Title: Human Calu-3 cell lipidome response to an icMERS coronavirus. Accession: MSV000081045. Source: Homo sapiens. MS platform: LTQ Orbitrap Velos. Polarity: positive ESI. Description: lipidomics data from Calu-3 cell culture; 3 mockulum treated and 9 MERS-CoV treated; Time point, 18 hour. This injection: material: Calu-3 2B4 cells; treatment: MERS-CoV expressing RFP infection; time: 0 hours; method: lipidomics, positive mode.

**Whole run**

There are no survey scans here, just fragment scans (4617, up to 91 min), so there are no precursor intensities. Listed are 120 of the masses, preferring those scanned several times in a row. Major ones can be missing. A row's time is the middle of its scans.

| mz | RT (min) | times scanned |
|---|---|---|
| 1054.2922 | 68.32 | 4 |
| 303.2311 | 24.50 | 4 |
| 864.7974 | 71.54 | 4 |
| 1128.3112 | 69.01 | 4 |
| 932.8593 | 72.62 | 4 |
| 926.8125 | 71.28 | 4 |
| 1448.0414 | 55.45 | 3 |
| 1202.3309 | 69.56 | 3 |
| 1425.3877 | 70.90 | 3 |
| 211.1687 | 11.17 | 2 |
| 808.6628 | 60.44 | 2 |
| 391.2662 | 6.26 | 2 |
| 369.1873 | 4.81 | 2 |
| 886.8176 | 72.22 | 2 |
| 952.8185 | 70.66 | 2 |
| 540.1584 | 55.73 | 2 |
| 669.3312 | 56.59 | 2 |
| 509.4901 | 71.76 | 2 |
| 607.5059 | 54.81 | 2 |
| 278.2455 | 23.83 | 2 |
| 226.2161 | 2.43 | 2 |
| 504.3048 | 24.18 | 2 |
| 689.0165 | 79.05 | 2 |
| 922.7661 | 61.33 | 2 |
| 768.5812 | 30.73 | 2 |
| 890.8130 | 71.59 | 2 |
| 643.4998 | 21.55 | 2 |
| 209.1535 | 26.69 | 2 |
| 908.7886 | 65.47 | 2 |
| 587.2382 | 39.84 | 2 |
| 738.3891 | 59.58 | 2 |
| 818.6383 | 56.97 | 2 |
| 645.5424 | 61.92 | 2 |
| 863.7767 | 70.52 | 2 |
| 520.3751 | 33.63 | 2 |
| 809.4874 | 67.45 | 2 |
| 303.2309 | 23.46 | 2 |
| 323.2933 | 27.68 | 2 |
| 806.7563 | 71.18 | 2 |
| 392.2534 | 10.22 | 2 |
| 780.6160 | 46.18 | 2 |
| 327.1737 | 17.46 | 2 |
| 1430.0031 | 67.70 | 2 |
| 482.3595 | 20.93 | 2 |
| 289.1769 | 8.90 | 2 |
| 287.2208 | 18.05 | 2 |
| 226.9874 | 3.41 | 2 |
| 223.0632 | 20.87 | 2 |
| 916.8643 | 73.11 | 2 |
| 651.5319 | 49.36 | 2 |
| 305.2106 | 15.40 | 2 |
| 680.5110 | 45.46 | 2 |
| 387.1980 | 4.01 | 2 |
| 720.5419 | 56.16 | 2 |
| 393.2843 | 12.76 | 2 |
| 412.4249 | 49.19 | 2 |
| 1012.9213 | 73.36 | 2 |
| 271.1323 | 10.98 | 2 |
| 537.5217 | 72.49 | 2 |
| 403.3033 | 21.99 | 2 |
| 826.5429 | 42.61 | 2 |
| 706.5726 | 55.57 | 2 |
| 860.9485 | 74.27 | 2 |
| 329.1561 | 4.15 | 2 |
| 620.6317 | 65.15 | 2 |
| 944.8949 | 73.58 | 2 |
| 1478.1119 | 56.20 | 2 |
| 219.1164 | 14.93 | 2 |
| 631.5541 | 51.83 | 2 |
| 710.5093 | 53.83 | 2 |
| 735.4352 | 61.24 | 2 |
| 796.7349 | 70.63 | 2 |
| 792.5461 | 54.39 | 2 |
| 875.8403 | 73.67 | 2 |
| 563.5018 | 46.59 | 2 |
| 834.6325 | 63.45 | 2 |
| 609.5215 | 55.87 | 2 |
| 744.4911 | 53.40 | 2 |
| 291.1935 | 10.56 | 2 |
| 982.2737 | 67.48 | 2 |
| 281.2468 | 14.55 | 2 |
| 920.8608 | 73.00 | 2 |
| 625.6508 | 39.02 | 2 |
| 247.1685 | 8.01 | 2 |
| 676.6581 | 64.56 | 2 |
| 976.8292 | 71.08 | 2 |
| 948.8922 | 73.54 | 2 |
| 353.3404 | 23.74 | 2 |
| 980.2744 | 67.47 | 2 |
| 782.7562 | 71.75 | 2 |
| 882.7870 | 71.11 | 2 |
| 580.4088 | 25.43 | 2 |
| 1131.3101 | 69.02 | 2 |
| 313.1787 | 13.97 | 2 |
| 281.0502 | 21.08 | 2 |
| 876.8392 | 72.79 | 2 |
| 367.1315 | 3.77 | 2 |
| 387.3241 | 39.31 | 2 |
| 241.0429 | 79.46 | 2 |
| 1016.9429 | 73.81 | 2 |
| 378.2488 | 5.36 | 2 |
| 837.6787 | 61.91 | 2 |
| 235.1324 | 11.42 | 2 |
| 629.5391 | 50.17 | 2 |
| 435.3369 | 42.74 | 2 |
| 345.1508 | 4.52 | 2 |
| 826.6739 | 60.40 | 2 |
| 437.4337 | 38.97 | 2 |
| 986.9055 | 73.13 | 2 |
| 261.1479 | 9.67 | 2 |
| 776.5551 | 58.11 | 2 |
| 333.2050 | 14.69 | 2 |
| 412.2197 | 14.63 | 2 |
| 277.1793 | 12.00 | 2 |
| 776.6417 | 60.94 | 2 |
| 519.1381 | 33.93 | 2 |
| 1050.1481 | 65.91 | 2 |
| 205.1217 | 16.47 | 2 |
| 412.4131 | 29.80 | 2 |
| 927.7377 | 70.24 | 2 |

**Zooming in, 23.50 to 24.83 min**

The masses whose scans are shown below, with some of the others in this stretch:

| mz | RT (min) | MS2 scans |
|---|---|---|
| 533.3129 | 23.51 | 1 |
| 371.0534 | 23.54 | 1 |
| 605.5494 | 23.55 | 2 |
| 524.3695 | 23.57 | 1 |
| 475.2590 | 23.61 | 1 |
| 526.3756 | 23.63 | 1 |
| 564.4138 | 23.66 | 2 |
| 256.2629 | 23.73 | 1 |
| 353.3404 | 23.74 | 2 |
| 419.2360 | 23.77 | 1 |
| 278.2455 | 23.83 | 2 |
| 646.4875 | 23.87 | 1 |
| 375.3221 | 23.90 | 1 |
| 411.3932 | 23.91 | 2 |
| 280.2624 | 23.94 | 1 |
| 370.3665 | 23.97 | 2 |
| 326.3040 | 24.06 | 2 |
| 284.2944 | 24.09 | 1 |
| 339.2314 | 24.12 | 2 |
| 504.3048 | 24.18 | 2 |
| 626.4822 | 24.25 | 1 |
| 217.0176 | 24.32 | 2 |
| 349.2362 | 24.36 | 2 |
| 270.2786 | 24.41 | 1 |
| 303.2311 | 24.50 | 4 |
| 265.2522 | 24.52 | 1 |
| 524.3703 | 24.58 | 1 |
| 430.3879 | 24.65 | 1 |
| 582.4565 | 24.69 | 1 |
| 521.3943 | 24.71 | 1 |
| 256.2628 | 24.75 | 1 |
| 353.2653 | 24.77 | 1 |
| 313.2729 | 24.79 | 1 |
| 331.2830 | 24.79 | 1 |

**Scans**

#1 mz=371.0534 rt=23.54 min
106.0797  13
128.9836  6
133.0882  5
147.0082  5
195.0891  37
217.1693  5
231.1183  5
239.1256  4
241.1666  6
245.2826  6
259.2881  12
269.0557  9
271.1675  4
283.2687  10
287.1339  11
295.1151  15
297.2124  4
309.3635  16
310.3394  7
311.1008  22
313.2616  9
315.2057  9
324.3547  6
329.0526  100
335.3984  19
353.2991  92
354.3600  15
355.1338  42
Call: Reads as metal adduct ion. This scan alone may not settle the call.

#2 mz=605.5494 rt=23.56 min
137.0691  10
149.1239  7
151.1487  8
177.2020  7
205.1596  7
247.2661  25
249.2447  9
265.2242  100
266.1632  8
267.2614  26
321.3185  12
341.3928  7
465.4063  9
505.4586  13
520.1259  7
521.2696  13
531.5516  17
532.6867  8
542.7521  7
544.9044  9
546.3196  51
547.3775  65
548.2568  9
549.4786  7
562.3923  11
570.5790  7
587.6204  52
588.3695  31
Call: The ion is C39H73O4+. This scan alone may not settle the call. Some main peaks are unassigned, so the spectrum may be mixed.

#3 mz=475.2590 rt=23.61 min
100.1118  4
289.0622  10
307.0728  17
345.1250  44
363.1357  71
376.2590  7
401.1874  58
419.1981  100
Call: Mass differences fit C4H8 to 419.1981. Formula candidates: C29H35N2O4+, score 0.26.

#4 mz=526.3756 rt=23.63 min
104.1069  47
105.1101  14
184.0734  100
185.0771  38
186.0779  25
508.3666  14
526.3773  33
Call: The ion is C26H55NO7P+. Likely class: Glycerophospholipids. What was isolated is the M+2 isotope of that ion.

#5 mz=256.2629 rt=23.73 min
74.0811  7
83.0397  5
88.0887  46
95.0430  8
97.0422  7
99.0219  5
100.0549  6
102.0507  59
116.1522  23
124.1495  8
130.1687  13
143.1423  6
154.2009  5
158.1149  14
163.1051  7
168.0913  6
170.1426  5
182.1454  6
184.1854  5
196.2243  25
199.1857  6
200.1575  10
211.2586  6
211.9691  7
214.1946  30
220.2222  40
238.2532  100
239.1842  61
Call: Tentative composition C16H34NO+. Some main peaks are unassigned, so the spectrum may be mixed.

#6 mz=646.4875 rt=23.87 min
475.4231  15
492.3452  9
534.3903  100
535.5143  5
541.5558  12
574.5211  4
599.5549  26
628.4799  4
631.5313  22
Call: Not annotated.

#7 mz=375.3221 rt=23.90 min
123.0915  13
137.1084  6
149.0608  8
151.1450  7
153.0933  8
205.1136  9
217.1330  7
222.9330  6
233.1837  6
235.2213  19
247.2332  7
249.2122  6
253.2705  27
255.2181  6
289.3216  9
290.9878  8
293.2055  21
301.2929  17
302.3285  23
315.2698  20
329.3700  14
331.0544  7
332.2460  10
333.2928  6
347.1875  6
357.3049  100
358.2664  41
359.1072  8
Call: The ion is C23H44NaO2+. Another ion of the same compound would help confirm this.

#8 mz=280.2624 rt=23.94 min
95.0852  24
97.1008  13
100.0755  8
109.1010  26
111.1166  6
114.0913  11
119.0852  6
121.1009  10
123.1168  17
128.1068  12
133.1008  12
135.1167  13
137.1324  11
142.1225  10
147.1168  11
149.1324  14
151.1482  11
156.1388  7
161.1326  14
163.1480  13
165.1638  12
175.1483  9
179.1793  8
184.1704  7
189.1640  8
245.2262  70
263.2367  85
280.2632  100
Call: Likely formula C18H33NO ([M+H]+, ion C18H34NO+).
Assigned peaks:
- m/z 95.0852 C7H11+
- m/z 97.1008 C7H13+
- m/z 100.0755 C5H10NO+
- m/z 109.1010 C8H13+
- m/z 111.1166 C8H15+
- m/z 114.0913 C6H12NO+
- m/z 119.0852 C9H11+
- m/z 121.1009 C9H13+
- m/z 123.1168 C9H15+
- m/z 128.1068 C7H14NO+
- m/z 133.1008 C10H13+
- m/z 135.1167 C10H15+
- m/z 137.1324 C10H17+
- m/z 142.1225 C8H16NO+
- m/z 147.1168 C11H15+
- m/z 149.1324 C11H17+
- m/z 151.1482 C11H19+
- m/z 156.1388 C9H18NO+
- m/z 163.1480 C12H19+
- m/z 165.1638 C12H21+
- m/z 179.1793 C13H23+
- m/z 184.1704 C11H22NO+
- m/z 245.2262 C18H29+
- m/z 263.2367 C18H31O+
- m/z 280.2632 C18H34NO+ precursor

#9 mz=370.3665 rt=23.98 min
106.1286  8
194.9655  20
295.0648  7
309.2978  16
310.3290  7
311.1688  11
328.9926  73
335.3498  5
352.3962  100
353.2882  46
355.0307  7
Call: Tentative composition C23H48NO2+. Some main peaks are unassigned, so the spectrum may be mixed.

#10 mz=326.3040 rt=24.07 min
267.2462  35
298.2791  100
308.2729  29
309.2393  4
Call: Tentative composition C20H40NO2+. Some main peaks are unassigned, so the spectrum may be mixed.

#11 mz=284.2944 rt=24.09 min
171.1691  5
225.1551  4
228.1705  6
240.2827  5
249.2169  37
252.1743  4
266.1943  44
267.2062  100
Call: Tentative composition C18H38NO+. Some main peaks are unassigned, so the spectrum may be mixed.

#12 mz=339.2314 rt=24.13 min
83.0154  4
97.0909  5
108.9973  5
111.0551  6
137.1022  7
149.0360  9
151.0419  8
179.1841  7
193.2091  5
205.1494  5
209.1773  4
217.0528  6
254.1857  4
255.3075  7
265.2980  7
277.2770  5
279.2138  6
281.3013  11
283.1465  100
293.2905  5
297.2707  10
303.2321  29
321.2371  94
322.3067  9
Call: The ion is C23H31O2+. This scan alone may not settle the call. Some main peaks are unassigned, so the spectrum may be mixed.

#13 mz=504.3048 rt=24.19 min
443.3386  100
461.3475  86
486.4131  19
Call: The ion is C23H48NNaO7P+. This scan alone may not settle the call. Some main peaks are unassigned, so the spectrum may be mixed.

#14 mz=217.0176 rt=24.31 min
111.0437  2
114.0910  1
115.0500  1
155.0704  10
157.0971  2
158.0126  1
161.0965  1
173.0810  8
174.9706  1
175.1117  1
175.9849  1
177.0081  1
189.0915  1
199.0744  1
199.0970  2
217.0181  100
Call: No confident match or formula.

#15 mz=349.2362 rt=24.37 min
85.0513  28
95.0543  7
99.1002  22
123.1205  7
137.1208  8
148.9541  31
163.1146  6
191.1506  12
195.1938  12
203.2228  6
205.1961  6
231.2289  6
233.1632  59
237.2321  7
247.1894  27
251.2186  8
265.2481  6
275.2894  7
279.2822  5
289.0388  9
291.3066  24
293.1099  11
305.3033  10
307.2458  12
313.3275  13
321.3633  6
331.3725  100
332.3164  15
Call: Tentative composition C21H33O4+. Some main peaks are unassigned, so the spectrum may be mixed.

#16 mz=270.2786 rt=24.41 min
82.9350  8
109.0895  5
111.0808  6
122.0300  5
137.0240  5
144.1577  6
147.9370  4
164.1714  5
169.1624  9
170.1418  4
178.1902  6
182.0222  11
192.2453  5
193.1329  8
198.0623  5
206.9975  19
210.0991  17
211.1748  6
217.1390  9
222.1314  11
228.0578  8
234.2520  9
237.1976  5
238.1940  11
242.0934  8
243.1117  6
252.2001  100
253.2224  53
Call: Tentative composition C17H36NO+. This scan alone may not settle the call. Some main peaks are unassigned, so the spectrum may be mixed.

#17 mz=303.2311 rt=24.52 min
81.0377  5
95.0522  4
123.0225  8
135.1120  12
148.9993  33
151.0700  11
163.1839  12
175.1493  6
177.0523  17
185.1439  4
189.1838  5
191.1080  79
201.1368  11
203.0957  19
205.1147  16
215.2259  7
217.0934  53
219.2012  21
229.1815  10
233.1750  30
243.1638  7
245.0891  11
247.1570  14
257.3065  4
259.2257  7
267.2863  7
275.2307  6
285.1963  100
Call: The ion is C20H31O2+. This scan alone may not settle the call. Some main peaks are unassigned, so the spectrum may be mixed.

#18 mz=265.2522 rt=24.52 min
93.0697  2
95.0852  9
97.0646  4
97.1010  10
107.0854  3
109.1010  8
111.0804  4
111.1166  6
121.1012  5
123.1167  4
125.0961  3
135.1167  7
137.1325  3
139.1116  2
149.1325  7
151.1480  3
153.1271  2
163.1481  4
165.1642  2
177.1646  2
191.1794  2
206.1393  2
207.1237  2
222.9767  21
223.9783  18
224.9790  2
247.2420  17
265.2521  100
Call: The ion is C18H33O+.
Assigned peaks:
- m/z 93.0697 C7H9+
- m/z 95.0852 C7H11+
- m/z 97.0646 C6H9O+
- m/z 97.1010 C7H13+
- m/z 107.0854 C8H11+
- m/z 109.1010 C8H13+
- m/z 111.0804 C7H11O+
- m/z 111.1166 C8H15+
- m/z 121.1012 C9H13+
- m/z 123.1167 C9H15+
- m/z 125.0961 C8H13O+
- m/z 135.1167 C10H15+
- m/z 137.1325 C10H17+
- m/z 139.1116 C9H15O+
- m/z 149.1325 C11H17+
- m/z 151.1480 C11H19+
- m/z 153.1271 C10H17O+
- m/z 163.1481 C12H19+
- m/z 165.1642 C12H21+
- m/z 177.1646 C13H21+
- m/z 191.1794 C14H23+
- m/z 247.2420 C18H31+
- m/z 265.2521 C18H33O+ precursor

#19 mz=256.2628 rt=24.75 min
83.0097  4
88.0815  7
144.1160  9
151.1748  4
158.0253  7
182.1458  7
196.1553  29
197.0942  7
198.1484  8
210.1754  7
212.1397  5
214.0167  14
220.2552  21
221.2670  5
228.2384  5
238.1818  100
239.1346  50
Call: Tentative composition C16H34NO+. This scan alone may not settle the call. Some main peaks are unassigned, so the spectrum may be mixed.

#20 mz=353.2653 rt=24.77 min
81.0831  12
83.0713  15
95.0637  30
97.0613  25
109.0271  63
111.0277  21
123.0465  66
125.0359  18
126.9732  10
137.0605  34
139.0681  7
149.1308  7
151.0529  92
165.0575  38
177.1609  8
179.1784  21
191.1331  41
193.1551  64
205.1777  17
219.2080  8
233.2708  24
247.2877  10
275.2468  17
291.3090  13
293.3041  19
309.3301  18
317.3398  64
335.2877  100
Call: Tentative composition C19H38NaO4+. Another ion of the same compound would help confirm this.

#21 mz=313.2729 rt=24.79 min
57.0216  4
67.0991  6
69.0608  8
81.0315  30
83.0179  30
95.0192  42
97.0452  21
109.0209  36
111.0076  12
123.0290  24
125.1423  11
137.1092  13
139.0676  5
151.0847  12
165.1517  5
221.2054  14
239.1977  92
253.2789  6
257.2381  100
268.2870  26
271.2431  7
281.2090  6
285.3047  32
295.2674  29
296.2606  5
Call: The ion is C19H37O3+. This scan alone may not settle the call. Some main peaks are unassigned, so the spectrum may be mixed.

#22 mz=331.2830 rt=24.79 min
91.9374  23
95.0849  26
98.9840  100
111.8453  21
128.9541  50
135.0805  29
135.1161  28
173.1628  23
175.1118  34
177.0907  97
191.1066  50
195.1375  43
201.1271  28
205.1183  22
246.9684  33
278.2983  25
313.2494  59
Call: Tentative composition C19H39O4+. This scan alone may not settle the call.

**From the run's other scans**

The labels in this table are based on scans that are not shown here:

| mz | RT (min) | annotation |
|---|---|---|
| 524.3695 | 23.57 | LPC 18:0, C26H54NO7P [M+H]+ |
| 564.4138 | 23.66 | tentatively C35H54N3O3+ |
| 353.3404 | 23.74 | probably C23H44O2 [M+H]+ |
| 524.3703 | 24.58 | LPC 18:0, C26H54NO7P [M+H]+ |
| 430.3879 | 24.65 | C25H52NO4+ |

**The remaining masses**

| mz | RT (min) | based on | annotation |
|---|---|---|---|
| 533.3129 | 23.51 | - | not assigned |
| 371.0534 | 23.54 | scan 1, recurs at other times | probably a metal adduct ion (perhaps background, or a peak's tail) |
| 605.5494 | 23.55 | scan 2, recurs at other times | probably C39H73O4+ (the spectrum may be mixed) (perhaps background, or a peak's tail) |
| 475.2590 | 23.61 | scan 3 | not assigned |
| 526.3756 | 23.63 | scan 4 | perhaps an isotope peak of C26H55NO7P+ |
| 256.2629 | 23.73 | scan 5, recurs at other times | tentatively C16H34NO+ (the spectrum may be mixed) (perhaps background, or a peak's tail) |
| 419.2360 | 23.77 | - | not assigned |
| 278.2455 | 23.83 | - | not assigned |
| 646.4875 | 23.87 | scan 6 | not assigned |
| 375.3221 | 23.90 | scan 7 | probably C23H44NaO2+ |
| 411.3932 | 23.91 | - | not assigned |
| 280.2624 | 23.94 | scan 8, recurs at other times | probably C18H33NO [M+H]+ (perhaps background, or a peak's tail) |
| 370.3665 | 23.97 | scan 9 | tentatively C23H48NO2+ (the spectrum may be mixed) |
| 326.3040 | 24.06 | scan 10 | tentatively C20H40NO2+ (the spectrum may be mixed) |
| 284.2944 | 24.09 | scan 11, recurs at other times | tentatively C18H38NO+ (the spectrum may be mixed) (perhaps background, or a peak's tail) |
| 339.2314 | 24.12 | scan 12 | probably C23H31O2+ (the spectrum may be mixed) |
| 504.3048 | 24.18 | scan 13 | probably C23H48NNaO7P+ (the spectrum may be mixed) |
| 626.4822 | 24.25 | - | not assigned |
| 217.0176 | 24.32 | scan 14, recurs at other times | not assigned (perhaps background, or a peak's tail) |
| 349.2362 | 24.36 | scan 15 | tentatively C21H33O4+ (the spectrum may be mixed) |
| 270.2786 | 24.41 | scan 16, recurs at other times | tentatively C17H36NO+ (the spectrum may be mixed) (perhaps background, or a peak's tail) |
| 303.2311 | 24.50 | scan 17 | probably C20H31O2+ (the spectrum may be mixed) |
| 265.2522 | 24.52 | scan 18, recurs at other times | C18H33O+ (perhaps background, or a peak's tail) |
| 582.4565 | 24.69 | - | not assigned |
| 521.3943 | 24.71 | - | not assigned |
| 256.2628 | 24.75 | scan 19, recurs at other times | tentatively C16H34NO+ (the spectrum may be mixed) (perhaps background, or a peak's tail) |
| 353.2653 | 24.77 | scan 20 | tentatively C19H38NaO4+ |
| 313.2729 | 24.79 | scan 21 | probably C19H37O3+ (the spectrum may be mixed) |
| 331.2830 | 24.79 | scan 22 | tentatively C19H39O4+ |